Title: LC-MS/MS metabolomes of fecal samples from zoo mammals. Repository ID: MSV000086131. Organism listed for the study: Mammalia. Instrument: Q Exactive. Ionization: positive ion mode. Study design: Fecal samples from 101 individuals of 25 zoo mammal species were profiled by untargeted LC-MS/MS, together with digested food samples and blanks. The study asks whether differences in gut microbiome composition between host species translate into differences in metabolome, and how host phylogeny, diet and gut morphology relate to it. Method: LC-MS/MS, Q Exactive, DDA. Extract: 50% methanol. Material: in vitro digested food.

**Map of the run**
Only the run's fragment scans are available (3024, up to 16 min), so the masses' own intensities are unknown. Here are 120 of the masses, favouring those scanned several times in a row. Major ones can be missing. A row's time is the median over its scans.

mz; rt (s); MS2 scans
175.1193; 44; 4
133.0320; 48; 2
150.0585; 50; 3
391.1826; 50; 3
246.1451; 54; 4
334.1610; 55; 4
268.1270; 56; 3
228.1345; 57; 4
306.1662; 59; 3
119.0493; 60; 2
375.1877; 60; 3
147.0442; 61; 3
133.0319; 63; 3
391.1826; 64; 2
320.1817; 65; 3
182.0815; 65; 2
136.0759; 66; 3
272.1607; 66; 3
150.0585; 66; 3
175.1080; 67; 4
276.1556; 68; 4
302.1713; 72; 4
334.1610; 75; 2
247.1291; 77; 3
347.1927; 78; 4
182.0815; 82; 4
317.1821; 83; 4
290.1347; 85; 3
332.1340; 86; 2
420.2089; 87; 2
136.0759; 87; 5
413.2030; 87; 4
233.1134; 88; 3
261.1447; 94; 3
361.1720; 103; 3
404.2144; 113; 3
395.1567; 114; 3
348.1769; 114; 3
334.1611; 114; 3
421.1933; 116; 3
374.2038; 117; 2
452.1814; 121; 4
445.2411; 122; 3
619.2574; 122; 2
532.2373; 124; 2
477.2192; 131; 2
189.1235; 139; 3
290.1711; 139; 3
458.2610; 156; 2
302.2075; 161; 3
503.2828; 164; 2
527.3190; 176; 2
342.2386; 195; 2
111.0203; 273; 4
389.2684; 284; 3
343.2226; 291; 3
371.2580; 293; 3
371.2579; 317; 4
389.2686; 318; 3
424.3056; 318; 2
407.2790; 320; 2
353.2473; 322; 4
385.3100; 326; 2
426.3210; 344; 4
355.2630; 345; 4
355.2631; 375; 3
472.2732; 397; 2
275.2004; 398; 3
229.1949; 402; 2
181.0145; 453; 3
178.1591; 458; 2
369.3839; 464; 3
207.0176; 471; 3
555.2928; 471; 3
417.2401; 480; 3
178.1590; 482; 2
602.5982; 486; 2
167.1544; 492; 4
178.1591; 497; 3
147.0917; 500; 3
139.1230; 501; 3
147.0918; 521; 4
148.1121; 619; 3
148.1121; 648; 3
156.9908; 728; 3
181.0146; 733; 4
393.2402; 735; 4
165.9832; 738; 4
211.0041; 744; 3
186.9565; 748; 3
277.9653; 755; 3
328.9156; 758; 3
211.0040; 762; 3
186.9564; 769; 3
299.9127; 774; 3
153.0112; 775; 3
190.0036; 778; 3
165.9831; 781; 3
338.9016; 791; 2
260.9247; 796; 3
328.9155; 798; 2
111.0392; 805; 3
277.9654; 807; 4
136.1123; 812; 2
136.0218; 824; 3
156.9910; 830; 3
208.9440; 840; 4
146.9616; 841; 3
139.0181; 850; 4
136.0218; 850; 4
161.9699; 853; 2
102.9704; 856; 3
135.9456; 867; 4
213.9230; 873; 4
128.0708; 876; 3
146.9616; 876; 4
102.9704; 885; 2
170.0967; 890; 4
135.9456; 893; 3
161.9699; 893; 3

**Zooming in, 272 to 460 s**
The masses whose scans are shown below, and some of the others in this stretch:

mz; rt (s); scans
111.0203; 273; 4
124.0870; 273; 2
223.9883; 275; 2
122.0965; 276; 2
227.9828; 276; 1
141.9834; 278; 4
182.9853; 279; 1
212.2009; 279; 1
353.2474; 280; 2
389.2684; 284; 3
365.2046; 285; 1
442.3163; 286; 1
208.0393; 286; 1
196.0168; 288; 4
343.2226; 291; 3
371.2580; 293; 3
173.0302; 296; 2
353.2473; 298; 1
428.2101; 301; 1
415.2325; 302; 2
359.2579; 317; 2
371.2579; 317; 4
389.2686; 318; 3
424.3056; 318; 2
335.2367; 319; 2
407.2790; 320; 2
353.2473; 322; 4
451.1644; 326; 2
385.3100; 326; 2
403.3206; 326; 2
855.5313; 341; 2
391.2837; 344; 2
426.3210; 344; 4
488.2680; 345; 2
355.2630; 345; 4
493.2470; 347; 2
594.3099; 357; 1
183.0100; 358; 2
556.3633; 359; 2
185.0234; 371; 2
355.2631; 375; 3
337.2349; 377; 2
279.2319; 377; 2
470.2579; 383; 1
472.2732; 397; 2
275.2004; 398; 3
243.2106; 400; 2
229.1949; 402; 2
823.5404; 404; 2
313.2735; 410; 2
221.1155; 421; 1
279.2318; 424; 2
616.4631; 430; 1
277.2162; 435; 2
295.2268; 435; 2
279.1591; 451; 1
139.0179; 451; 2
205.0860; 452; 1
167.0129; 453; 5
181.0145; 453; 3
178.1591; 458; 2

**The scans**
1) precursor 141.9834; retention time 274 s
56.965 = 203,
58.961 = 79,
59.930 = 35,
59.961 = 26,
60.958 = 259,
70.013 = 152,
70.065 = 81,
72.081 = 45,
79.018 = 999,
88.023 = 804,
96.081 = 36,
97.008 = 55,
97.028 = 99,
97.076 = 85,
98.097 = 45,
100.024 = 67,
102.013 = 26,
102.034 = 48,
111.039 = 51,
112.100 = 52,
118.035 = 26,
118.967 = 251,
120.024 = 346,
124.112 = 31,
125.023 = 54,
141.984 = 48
By mass alone: 79.018 C5H3O+.

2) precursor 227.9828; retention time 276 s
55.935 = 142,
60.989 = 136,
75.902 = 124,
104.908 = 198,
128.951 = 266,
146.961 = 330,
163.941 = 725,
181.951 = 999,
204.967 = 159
Reads as inorganic or metal-containing ion.

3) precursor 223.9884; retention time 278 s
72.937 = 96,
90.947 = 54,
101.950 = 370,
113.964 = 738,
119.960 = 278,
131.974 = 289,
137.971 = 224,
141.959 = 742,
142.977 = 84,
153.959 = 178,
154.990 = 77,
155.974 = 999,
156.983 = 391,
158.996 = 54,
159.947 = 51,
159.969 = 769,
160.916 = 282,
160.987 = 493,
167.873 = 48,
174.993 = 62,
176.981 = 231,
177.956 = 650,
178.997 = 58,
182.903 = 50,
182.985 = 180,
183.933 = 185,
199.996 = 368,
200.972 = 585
Reads as inorganic or metal-containing ion.

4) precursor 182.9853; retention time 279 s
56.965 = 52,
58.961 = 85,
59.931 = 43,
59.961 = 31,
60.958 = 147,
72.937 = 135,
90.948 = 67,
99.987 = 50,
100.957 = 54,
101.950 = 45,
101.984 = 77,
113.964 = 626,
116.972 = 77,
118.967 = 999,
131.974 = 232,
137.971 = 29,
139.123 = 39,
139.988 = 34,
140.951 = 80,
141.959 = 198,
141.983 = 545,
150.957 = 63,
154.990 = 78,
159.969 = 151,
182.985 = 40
Reads as inorganic or metal-containing ion.

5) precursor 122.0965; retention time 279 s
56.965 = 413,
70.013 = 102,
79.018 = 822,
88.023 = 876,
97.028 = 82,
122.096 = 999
Ion formula probably C8H12N+. May be an in-source fragment. Much of the strong signal is not assigned to this ion.

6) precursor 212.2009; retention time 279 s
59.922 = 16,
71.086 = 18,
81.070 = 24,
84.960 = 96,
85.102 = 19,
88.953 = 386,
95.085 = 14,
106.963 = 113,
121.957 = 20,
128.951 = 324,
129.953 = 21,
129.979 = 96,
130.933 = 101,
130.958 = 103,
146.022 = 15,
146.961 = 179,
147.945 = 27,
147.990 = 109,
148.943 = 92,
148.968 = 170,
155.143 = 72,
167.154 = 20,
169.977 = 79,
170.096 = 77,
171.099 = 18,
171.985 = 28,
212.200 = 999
Ion formula probably C13H26NO+. This spectrum alone may not be enough to confirm it. Much of the strong signal is not assigned to this ion.

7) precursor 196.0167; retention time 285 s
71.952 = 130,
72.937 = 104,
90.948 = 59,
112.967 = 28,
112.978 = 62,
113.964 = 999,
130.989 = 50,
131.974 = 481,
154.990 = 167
Reads as inorganic or metal-containing ion.

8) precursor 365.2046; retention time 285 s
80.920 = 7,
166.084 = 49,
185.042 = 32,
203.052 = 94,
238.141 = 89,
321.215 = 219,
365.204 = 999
Ion formula probably C17H30N2NaO5+.
Assigned peaks: m/z 365.204 C17H30N2NaO5+ precursor; m/z 321.215 C16H30N2NaO3+ (loss of CO2); m/z 238.141 C11H21NNaO3+ (loss of C6H9NO2); m/z 185.042 C6H10NaO5+ (loss of C11H20N2); m/z 166.084 C7H13NNaO2+ (loss of C10H17NO3)

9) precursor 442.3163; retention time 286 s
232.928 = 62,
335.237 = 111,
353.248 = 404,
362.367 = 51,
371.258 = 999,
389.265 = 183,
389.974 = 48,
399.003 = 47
Tentatively CC(CCC(=O)O)C1CCC2C3C(O)C(O)C4CC(O)CCC4(C)C3CC(O)C12C (C24H40O6, [M+NH4]+).
Assigned peaks: m/z 371.258 C24H35O3+; m/z 353.248 C24H33O2+
Ranked candidates for C24H40O6 [M+NH4]+: 0.67 CC(CCC(=O)O)C1CCC2C3C(O)C(O)C4CC(O)CCC4(C)C3CC(O)C12C; 0.04 CC(CCC(=O)O)C1CCC2C3C(O)CC4(O)CC(O)CCC4(C)C3CC(O)C12C; 0.03 2b-Hydroxycholate, CC(CCC(=O)O)C1CCC2C3C(O)CC4CC(O)C(O)CC4(C)C3CC(O)C12C; 0.26 other

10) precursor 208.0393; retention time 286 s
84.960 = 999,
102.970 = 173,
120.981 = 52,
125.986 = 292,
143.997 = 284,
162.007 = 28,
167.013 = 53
Reads as calcium adduct ion (CaC7H10N3O2+).

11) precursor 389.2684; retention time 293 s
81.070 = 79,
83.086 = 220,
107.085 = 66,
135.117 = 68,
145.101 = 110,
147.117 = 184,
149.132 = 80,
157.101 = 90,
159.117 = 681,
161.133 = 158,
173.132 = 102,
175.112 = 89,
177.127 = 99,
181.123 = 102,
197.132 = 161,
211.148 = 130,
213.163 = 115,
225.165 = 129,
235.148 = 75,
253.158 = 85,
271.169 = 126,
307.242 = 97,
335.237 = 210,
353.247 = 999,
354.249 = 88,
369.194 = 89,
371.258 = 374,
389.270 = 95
The ion is C24H37O4+.
Assigned peaks: m/z 389.270 C24H37O4+ precursor; m/z 371.258 C24H35O3+ (loss of H2O); m/z 353.247 C24H33O2+ (loss of 2 H2O); m/z 335.237 C24H31O+ (loss of 3 H2O); m/z 307.242 C23H31+; m/z 271.169 C18H23O2+ (loss of C6H14O2); m/z 225.165 C17H21+ (loss of C7H16O4); m/z 213.163 C16H21+ (loss of C8H16O4); m/z 211.148 C16H19+ (loss of C8H18O4); m/z 197.132 C15H17+ (loss of C9H20O4); m/z 181.123 C11H17O2+; m/z 177.127 C12H17O+; m/z 175.112 C12H15O+; m/z 173.132 C13H17+; m/z 161.133 C12H17+; m/z 159.117 C12H15+; m/z 157.101 C12H13+; m/z 149.132 C11H17+; m/z 147.117 C11H15+; m/z 145.101 C11H13+; m/z 135.117 C10H15+; m/z 107.085 C8H11+; m/z 83.086 C6H11+; m/z 81.070 C6H9+

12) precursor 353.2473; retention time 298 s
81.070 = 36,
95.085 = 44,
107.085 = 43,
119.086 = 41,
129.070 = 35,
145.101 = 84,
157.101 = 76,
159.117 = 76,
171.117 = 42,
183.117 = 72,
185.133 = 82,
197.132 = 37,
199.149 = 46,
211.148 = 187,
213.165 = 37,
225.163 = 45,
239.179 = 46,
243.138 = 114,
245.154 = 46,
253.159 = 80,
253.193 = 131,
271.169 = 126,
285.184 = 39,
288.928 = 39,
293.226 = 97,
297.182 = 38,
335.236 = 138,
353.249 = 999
The ion is C24H33O2+.
Assigned peaks: m/z 353.249 C24H33O2+ precursor; m/z 293.226 C22H29+ (loss of C2H4O2); m/z 285.184 C19H25O2+ (loss of C5H8); m/z 271.169 C18H23O2+ (loss of C6H10); m/z 253.159 C18H21O+ (loss of C6H12O); m/z 245.154 C16H21O2+ (loss of C8H12); m/z 243.138 C16H19O2+ (loss of C8H14); m/z 239.179 C18H23+ (loss of C6H10O2); m/z 225.163 C17H21+ (loss of C7H12O2); m/z 213.165 C16H21+ (loss of C8H12O2); m/z 211.148 C16H19+ (loss of C8H14O2); m/z 199.149 C15H19+ (loss of C9H14O2); m/z 197.132 C15H17+ (loss of C9H16O2); m/z 185.133 C14H17+ (loss of C10H16O2); m/z 183.117 C14H15+ (loss of C10H18O2); m/z 171.117 C13H15+ (loss of C11H18O2); m/z 159.117 C12H15+ (loss of C12H18O2); m/z 157.101 C12H13+ (loss of C12H20O2); m/z 145.101 C11H13+; m/z 129.070 C10H9+; m/z 119.086 C9H11+; m/z 107.085 C8H11+; m/z 95.085 C7H11+; m/z 81.070 C6H9+

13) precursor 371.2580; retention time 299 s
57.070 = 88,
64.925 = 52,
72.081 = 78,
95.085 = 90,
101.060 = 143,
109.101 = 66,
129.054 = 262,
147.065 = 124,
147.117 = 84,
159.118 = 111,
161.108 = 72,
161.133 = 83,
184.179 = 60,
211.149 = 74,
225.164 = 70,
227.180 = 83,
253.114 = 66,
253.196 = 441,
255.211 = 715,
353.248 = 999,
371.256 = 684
The ion is C24H35O3+.
Assigned peaks: m/z 371.256 C24H35O3+ precursor; m/z 353.248 C24H33O2+ (loss of H2O); m/z 255.211 C19H27+ (loss of C5H8O3); m/z 253.196 C19H25+ (loss of C5H10O3); m/z 227.180 C17H23+ (loss of C7H12O3); m/z 225.164 C17H21+ (loss of C7H14O3); m/z 211.149 C16H19+ (loss of C8H16O3); m/z 161.133 C12H17+; m/z 159.118 C12H15+; m/z 147.117 C11H15+; m/z 129.054 C6H9O3+; m/z 109.101 C8H13+; m/z 101.060 C5H9O2+; m/z 95.085 C7H11+; m/z 57.070 C4H9+

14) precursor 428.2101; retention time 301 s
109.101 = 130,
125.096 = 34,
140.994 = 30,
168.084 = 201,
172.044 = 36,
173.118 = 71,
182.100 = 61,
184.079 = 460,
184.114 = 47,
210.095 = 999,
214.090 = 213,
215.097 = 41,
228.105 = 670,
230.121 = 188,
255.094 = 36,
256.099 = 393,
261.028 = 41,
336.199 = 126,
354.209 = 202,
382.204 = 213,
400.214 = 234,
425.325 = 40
Ion formula probably C21H34NO6S+.
Assigned peaks: m/z 382.204 C20H32NO4S+ (loss of CH2O2); m/z 354.209 C19H32NO3S+ (loss of C2H2O3); m/z 336.199 C19H30NO2S+ (loss of C2H4O4); m/z 256.099 C12H18NO3S+ (loss of C9H16O3); m/z 230.121 C11H20NO2S+ (loss of C10H14O4); m/z 228.105 C11H18NO2S+; m/z 214.090 C10H16NO2S+; m/z 210.095 C11H16NOS+; m/z 184.079 C9H14NOS+; m/z 182.100 C10H16NS+; m/z 173.118 C9H17O3+; m/z 168.084 C9H14NS+; m/z 109.101 C8H13+

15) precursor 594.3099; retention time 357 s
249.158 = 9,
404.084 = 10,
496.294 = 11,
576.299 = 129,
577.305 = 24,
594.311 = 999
Neutral losses: H2O to 576.299. Candidate ion formulas, none certain: C38H41N3NaO2+ 0.10.

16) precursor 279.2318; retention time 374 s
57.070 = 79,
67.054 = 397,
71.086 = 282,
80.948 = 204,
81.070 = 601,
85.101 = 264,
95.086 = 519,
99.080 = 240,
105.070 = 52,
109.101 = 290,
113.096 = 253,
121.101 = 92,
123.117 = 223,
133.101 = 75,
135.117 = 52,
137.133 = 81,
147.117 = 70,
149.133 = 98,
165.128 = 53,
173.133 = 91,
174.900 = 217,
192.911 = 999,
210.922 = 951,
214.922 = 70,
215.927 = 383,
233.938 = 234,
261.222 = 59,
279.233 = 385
The ion is C18H31O2+.
Assigned peaks: m/z 279.233 C18H31O2+ precursor; m/z 261.222 C18H29O+ (loss of H2O); m/z 165.128 C11H17O+ (loss of C7H14O); m/z 149.133 C11H17+ (loss of C7H14O2); m/z 147.117 C11H15+ (loss of C7H16O2); m/z 137.133 C10H17+ (loss of C8H14O2); m/z 135.117 C10H15+ (loss of C8H16O2); m/z 133.101 C10H13+ (loss of C8H18O2); m/z 123.117 C9H15+ (loss of C9H16O2); m/z 121.101 C9H13+ (loss of C9H18O2); m/z 113.096 C7H13O+ (loss of C11H18O); m/z 109.101 C8H13+ (loss of C10H18O2); m/z 105.070 C8H9+ (loss of C10H22O2); m/z 99.080 C6H11O+ (loss of C12H20O); m/z 95.086 C7H11+ (loss of C11H20O2); m/z 85.101 C6H13+ (loss of C12H18O2); m/z 81.070 C6H9+ (loss of C12H22O2); m/z 71.086 C5H11+; m/z 67.054 C5H7+; m/z 57.070 C4H9+

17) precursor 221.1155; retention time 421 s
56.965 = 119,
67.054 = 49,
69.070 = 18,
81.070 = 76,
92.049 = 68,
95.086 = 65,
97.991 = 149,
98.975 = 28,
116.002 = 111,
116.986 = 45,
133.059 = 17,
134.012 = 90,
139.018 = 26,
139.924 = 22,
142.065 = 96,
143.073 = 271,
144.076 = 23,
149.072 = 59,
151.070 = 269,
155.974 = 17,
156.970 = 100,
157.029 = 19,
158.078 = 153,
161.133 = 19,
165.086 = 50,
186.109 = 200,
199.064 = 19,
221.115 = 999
Ion formula probably C16H14N+. What was isolated is the M+1 isotope of that ion.

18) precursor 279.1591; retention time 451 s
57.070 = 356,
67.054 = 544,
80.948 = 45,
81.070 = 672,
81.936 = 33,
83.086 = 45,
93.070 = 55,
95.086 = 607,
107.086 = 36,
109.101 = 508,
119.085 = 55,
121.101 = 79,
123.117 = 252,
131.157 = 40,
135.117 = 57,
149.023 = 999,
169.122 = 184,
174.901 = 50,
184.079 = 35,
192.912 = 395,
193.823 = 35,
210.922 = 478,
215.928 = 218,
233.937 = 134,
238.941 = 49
The ion is C16H23O4+. A better scan would help confirm this.
Assigned peaks: m/z 169.122 C10H17O2+ (loss of C6H6O2); m/z 149.023 C8H5O3+ (loss of C8H18O); m/z 135.117 C10H15+ (loss of C6H8O4); m/z 123.117 C9H15+ (loss of C7H8O4); m/z 121.101 C9H13+ (loss of C7H10O4); m/z 119.085 C9H11+ (loss of C7H12O4); m/z 109.101 C8H13+ (loss of C8H10O4); m/z 95.086 C7H11+ (loss of C9H12O4); m/z 93.070 C7H9+ (loss of C9H14O4); m/z 83.086 C6H11+ (loss of C10H12O4); m/z 81.070 C6H9+ (loss of C10H14O4); m/z 67.054 C5H7+; m/z 57.070 C4H9+
Ranked candidates for C16H22O4 [M+H]+: 0.12 Diisobutyl phthalate, CC(C)COC(=O)c1ccccc1C(=O)OCC(C)C; 0.04 Octyl hydrogen phthalate, CCCCCCCCOC(=O)c1ccccc1C(=O)O; 0.04 Dibutyl phthalate, CCCCOC(=O)c1ccccc1C(=O)OCCCC; 0.80 other

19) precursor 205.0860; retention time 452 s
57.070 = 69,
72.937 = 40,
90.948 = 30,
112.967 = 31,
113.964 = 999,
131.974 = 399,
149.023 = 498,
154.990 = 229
The ion is C12H13O3+. A better scan would help confirm this. Much of the strong signal is not assigned to this ion.

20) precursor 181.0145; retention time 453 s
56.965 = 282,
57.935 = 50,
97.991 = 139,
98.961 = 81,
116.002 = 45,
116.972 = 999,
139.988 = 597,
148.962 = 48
Reads as inorganic or metal-containing ion.

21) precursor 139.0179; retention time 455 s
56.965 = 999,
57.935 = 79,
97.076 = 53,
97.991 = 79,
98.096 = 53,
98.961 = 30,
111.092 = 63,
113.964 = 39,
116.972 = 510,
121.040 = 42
Reads as inorganic or metal-containing ion.

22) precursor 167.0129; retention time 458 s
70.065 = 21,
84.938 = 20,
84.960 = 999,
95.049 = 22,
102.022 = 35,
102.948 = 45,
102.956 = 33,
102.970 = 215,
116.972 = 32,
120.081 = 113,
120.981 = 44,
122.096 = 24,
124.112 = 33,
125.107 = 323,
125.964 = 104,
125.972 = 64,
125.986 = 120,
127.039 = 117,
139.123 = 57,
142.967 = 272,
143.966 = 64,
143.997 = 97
Reads as inorganic or metal-containing ion. A better scan would help confirm this.

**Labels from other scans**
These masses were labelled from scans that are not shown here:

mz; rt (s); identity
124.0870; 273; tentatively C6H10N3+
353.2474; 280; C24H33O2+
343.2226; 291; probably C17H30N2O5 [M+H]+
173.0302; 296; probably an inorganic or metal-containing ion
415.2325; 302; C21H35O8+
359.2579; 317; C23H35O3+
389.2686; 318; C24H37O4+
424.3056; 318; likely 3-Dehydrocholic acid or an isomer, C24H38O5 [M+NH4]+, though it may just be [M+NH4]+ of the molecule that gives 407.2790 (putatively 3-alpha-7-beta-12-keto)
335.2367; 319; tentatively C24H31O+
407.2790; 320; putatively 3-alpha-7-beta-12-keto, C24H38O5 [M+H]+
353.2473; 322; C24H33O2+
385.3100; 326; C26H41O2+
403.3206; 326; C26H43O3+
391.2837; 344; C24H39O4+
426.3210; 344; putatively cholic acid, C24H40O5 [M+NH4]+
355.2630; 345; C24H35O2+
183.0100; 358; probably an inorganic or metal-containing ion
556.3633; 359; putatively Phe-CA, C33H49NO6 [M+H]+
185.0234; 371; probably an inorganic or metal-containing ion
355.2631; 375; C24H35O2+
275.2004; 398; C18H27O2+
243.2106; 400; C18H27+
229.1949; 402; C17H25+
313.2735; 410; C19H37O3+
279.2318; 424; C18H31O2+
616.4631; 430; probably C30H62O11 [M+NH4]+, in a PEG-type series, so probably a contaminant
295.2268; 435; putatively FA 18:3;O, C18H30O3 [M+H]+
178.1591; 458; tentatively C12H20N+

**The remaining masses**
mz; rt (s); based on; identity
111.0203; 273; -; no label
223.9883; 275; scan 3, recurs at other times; probably an inorganic or metal-containing ion (perhaps background, or a peak's tail)
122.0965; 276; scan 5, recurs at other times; tentatively C8H12N+ (the spectrum may be mixed) (perhaps background, or a peak's tail)
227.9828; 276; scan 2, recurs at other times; probably an inorganic or metal-containing ion (perhaps background, or a peak's tail)
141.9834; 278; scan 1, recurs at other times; no label (perhaps background, or a peak's tail)
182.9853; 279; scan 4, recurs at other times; probably an inorganic or metal-containing ion (perhaps background, or a peak's tail)
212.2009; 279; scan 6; tentatively C13H26NO+ (the spectrum may be mixed)
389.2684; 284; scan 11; C24H37O4+
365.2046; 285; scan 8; tentatively C17H30N2NaO5+
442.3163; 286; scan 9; tentatively CC(CCC(=O)O)C1CCC2C3C(O)C(O)C4CC(O)CCC4(C)C3CC(O)C12C, C24H40O6 [M+NH4]+
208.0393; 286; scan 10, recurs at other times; probably a calcium adduct ion (perhaps background, or a peak's tail)
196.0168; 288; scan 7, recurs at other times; probably an inorganic or metal-containing ion (perhaps background, or a peak's tail)
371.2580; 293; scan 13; C24H35O3+
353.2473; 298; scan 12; C24H33O2+
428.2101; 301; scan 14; tentatively C21H34NO6S+
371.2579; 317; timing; probably [M+H-2H2O]+ of the molecule that gives 407.2790 (putatively 3-alpha-7-beta-12-keto)
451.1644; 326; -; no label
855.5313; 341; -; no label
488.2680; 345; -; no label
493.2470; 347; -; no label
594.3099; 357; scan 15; no label
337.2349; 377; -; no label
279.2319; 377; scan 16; C18H31O2+
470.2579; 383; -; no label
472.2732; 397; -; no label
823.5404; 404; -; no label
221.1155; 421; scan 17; perhaps an isotope peak of C16H14N+
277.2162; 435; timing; probably [M+H-H2O]+ of the molecule that gives 295.2268 (putatively FA 18:3;O)
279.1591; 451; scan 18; probably C16H23O4+
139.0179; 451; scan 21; probably an inorganic or metal-containing ion
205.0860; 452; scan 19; probably C12H13O3+ (the spectrum may be mixed)
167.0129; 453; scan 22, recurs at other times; probably an inorganic or metal-containing ion (perhaps background, or a peak's tail)
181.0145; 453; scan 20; probably an inorganic or metal-containing ion

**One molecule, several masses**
- At 320 s, 2 masses probably come from one molecule, putatively 3-alpha-7-beta-12-keto (C24H38O5): 407.2790 [M+H]+ and 371.2579 [M+H-2H2O]+.
- At 435 s, 2 masses probably come from one molecule, putatively FA 18:3;O (C18H30O3): 295.2268 [M+H]+ and 277.2162 [M+H-H2O]+.